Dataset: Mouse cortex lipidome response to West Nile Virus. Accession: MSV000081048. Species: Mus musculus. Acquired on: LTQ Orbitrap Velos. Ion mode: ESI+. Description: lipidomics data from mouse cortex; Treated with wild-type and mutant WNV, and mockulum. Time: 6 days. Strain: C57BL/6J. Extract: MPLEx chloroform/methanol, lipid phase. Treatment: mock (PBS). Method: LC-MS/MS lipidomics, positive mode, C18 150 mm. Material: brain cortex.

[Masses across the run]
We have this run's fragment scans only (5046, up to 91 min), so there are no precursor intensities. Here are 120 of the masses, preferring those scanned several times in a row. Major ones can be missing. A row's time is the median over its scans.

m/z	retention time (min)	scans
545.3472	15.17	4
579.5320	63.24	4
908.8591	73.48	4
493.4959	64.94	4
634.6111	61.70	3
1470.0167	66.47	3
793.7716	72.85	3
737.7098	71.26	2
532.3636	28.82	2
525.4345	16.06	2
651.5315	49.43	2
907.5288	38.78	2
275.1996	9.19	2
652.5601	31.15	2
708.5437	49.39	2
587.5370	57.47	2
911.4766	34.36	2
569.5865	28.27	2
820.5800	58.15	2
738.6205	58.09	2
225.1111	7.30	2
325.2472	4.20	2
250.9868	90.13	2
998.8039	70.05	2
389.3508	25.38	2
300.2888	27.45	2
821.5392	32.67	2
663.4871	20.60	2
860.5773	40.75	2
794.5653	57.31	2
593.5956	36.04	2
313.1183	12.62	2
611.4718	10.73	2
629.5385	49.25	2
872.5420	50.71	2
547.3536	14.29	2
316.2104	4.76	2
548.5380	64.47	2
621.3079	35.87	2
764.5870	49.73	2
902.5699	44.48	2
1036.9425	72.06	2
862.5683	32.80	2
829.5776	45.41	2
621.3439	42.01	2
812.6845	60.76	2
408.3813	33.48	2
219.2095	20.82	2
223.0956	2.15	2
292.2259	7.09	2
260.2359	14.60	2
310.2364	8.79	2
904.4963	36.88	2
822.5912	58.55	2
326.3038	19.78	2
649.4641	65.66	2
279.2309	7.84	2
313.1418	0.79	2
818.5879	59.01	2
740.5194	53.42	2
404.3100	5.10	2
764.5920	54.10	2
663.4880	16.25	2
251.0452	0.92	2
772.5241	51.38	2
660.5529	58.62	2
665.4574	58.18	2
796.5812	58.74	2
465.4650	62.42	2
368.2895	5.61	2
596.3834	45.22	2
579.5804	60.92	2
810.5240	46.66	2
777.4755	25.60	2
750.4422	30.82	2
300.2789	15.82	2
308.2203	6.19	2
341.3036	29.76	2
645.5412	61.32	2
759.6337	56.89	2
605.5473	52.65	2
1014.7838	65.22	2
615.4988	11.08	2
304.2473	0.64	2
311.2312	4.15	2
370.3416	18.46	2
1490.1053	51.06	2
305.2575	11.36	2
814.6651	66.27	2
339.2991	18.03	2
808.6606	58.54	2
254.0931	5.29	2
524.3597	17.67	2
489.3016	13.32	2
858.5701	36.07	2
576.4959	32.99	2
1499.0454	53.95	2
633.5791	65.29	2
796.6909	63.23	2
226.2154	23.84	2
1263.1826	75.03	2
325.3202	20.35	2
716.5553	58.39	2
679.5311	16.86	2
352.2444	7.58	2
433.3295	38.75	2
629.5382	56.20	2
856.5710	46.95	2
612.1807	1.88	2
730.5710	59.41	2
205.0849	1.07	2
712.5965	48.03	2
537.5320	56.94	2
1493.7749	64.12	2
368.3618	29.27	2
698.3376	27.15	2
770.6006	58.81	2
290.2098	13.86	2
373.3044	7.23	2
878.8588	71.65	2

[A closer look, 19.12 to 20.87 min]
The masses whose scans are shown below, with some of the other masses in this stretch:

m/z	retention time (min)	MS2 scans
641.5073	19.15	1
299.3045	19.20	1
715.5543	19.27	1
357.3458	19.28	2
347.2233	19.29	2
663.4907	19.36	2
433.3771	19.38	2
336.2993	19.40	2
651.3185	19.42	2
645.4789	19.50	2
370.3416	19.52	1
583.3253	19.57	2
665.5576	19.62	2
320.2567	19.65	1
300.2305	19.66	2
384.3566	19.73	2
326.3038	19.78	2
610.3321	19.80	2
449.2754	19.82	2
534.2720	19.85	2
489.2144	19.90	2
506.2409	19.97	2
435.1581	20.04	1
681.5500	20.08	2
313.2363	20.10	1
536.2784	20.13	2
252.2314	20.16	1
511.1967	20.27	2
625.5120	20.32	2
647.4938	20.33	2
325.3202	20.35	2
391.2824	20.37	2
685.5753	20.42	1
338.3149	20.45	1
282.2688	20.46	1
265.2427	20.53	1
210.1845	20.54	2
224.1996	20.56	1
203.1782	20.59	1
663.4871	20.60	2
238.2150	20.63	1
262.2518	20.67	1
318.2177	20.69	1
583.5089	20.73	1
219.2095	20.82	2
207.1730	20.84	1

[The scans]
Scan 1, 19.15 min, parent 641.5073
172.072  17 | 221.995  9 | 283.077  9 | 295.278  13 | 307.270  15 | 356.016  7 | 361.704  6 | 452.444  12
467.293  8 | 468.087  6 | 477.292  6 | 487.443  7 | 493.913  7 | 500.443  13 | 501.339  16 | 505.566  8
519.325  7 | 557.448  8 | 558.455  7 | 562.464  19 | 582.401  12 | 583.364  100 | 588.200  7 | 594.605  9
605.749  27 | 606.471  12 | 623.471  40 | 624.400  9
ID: Precursor loses H2O + NH3 to 606.471. By mass alone: 172.072 C6H10N3O3+.

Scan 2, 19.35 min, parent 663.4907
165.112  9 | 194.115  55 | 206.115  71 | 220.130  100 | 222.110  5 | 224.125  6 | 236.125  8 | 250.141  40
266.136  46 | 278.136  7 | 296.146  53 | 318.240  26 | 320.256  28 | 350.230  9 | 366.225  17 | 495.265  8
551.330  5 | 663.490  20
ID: Best ion formula, uncertain: C36H68N2NaO7+.
Assigned peaks: 165.112: C7H17O4+; 194.115: C9H17NNaO2+; 206.115: C10H17NNaO2+; 220.130: C11H19NNaO2+; 222.110: C10H17NNaO3+; 224.125: C10H19NNaO3+; 236.125: C11H19NNaO3+; 250.141: C12H21NNaO3+; 266.136: C12H21NNaO4+; 278.136: C13H21NNaO4+; 296.146: C13H23NNaO5+; 318.240: C18H33NNaO2+; 320.256: C18H35NNaO2+; 350.230: C18H33NNaO4+; 366.225: C18H33NNaO5+; 663.490: precursor

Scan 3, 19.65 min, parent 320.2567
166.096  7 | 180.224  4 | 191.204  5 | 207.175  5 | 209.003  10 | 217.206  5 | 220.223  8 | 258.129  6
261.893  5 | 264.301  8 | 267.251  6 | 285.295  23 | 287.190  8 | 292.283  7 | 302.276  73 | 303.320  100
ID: Best ion formula, uncertain: C20H34NO2+. Some main peaks are unassigned, so the spectrum may be mixed.

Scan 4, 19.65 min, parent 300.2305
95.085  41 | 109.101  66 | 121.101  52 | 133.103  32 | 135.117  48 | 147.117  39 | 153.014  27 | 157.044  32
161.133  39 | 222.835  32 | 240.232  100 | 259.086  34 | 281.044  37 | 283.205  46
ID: Best ion formula, uncertain: C20H30NO+.
Assigned peaks: 95.085: C7H11+; 109.101: C8H13+; 121.101: C9H13+; 135.117: C10H15+; 147.117: C11H15+; 161.133: C12H17+; 283.205: C20H27O+

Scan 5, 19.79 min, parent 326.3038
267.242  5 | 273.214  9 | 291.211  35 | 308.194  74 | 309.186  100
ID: Ion formula C20H40NO2+; adduct and structure open. Some main peaks are unassigned, so the spectrum may be mixed.

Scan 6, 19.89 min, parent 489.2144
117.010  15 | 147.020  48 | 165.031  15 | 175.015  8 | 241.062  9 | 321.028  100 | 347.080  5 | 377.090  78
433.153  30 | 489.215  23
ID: Precursor loses C4H8 to 433.153. Tentative formulas, best first: C23H39O7P2+ 0.38; C28H35NaO4P+ 0.10.

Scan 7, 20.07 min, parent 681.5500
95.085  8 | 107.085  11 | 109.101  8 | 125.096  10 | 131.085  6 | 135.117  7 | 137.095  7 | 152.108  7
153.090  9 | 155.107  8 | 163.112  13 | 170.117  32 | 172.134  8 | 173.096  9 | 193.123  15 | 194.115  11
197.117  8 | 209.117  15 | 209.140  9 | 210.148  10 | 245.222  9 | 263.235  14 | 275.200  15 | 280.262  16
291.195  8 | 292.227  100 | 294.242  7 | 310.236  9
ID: By mass alone: 170.117 C9H16NO2+, 163.112 C11H15O+, 155.107 C9H15O2+, 135.117 C10H15+, 131.085 C10H11+, 125.096 C8H13O+, 109.101 C8H13+, 107.085 C8H11+, 95.085 C7H11+.

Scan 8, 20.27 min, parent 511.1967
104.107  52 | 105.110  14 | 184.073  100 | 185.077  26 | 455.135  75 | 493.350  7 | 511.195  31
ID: Precursor loses C4H8 to 455.135. By mass alone: 104.107 C5H14NO+. Possible markers: 104.107 (choline).

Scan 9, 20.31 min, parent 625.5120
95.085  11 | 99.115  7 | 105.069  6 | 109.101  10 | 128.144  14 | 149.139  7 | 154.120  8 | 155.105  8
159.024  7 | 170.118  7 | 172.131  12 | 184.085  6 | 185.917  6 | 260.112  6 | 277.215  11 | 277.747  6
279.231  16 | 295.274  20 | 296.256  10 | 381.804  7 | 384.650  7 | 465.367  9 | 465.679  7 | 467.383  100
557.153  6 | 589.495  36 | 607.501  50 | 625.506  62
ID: Precursor loses 2 H2O to 589.495. By mass alone: 170.118 C9H16NO2+, 149.139 C5H17N4O+, 128.144 C8H18N+, 109.101 C8H13+, 95.085 C7H11+.

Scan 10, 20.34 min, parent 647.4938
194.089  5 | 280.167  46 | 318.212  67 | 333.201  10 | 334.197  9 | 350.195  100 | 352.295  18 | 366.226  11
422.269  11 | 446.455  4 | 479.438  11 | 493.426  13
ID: Likely formula C36H68N2O6 ([M+Na]+, ion C36H68N2NaO6+). A better scan would help confirm this.
Assigned peaks: 333.201: C15H29N2O6+; 350.195: C19H28NO5+; 366.226: C20H32NO5+; 493.426: C31H57O4+

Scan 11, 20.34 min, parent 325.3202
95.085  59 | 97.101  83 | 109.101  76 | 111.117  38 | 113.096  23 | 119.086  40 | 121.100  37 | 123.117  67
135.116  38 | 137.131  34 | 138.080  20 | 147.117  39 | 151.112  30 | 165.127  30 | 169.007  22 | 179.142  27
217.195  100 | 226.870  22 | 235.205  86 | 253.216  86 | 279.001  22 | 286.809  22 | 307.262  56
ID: By mass alone: 123.117 C9H15+, 113.096 C7H13O+, 111.117 C8H15+, 109.101 C8H13+, 97.101 C7H13+, 95.085 C7H11+.

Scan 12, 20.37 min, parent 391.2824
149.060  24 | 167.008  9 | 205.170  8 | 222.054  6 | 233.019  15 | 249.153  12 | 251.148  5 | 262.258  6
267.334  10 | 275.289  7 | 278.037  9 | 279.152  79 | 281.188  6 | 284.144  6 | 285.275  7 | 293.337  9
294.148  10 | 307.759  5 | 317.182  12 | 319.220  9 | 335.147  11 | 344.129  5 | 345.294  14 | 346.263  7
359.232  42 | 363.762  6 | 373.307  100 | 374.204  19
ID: Best ion formula, uncertain: C24H39O4+. Some main peaks are unassigned, so the spectrum may be mixed.

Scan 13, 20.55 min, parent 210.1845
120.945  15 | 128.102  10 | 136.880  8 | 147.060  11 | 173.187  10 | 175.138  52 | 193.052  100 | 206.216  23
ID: Ion formula C13H24NO+; adduct and structure open. A better scan would help confirm this. Some main peaks are unassigned, so the spectrum may be mixed.

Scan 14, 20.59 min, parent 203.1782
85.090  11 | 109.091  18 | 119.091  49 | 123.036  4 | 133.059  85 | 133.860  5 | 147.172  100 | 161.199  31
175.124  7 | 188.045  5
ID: Best ion formula, uncertain: C15H23+. A better scan would help confirm this. Some main peaks are unassigned, so the spectrum may be mixed.

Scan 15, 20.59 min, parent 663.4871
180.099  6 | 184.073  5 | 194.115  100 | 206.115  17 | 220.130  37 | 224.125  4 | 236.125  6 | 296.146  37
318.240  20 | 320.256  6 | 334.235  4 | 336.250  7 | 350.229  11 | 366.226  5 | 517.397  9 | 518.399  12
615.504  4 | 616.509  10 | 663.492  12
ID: Best ion formula, uncertain: C36H68N2NaO7+.
Assigned peaks: 180.099: C8H15NNaO2+; 194.115: C9H17NNaO2+; 206.115: C10H17NNaO2+; 220.130: C11H19NNaO2+; 224.125: C10H19NNaO3+; 236.125: C11H19NNaO3+; 296.146: C13H23NNaO5+; 318.240: C18H33NNaO2+; 320.256: C18H35NNaO2+; 334.235: C18H33NNaO3+; 336.250: C18H35NNaO3+; 350.229: C18H33NNaO4+; 517.397: C29H54N2NaO4+; 663.492: precursor

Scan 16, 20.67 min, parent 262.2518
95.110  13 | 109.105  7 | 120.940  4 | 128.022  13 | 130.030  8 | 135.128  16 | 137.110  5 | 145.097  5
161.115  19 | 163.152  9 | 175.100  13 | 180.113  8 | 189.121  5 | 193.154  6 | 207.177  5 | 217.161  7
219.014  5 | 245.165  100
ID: Best ion formula, uncertain: C18H32N+. This ion alone may not settle the call. Some main peaks are unassigned, so the spectrum may be mixed.

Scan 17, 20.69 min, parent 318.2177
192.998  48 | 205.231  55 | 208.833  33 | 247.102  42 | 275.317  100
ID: Best ion formula, uncertain: C18H33KNO+. This ion alone may not settle the call. Some main peaks are unassigned, so the spectrum may be mixed.

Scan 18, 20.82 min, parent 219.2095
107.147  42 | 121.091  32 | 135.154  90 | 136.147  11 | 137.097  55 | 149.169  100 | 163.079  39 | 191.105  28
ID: Ion formula C16H27+; adduct and structure open. A better scan would help confirm this. Some main peaks are unassigned, so the spectrum may be mixed.

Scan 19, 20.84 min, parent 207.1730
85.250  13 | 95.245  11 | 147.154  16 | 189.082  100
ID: Best ion formula, uncertain: C14H23O+. A better scan would help confirm this. Some main peaks are unassigned, so the spectrum may be mixed.

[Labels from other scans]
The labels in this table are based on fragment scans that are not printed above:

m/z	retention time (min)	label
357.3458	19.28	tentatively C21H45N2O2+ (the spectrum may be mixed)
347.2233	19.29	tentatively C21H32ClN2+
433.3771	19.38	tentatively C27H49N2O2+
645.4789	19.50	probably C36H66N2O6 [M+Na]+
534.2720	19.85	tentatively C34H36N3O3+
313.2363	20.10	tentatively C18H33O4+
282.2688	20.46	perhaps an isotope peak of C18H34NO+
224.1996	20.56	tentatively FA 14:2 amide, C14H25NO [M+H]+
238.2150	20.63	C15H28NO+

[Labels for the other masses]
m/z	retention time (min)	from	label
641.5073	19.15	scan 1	unassigned
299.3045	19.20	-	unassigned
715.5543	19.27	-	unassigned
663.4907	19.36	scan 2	tentatively C36H68N2NaO7+
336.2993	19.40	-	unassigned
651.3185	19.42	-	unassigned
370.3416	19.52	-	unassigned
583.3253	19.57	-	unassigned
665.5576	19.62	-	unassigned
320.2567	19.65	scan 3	tentatively C20H34NO2+ (the spectrum may be mixed)
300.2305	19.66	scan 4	tentatively C20H30NO+
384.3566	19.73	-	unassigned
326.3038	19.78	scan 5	probably C20H40NO2+ (the spectrum may be mixed)
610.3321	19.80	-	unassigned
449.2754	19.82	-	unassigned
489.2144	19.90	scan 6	unassigned
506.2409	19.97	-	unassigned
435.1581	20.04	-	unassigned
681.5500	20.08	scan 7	unassigned
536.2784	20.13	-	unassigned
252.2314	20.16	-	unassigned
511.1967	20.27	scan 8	unassigned
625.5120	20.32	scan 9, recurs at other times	unassigned (perhaps background, or a peak's tail)
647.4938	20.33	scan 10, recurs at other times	probably C36H68N2O6 [M+Na]+ (perhaps background, or a peak's tail)
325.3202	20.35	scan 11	unassigned
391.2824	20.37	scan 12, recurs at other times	tentatively C24H39O4+ (the spectrum may be mixed) (perhaps background, or a peak's tail)
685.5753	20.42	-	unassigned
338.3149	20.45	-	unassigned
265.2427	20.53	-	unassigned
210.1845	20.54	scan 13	probably C13H24NO+ (the spectrum may be mixed)
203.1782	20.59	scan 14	tentatively C15H23+ (the spectrum may be mixed)
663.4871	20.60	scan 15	tentatively C36H68N2NaO7+
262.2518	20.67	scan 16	tentatively C18H32N+ (the spectrum may be mixed)
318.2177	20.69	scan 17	tentatively C18H33KNO+ (the spectrum may be mixed)
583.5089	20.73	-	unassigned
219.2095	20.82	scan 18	probably C16H27+ (the spectrum may be mixed)
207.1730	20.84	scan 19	tentatively C14H23O+ (the spectrum may be mixed)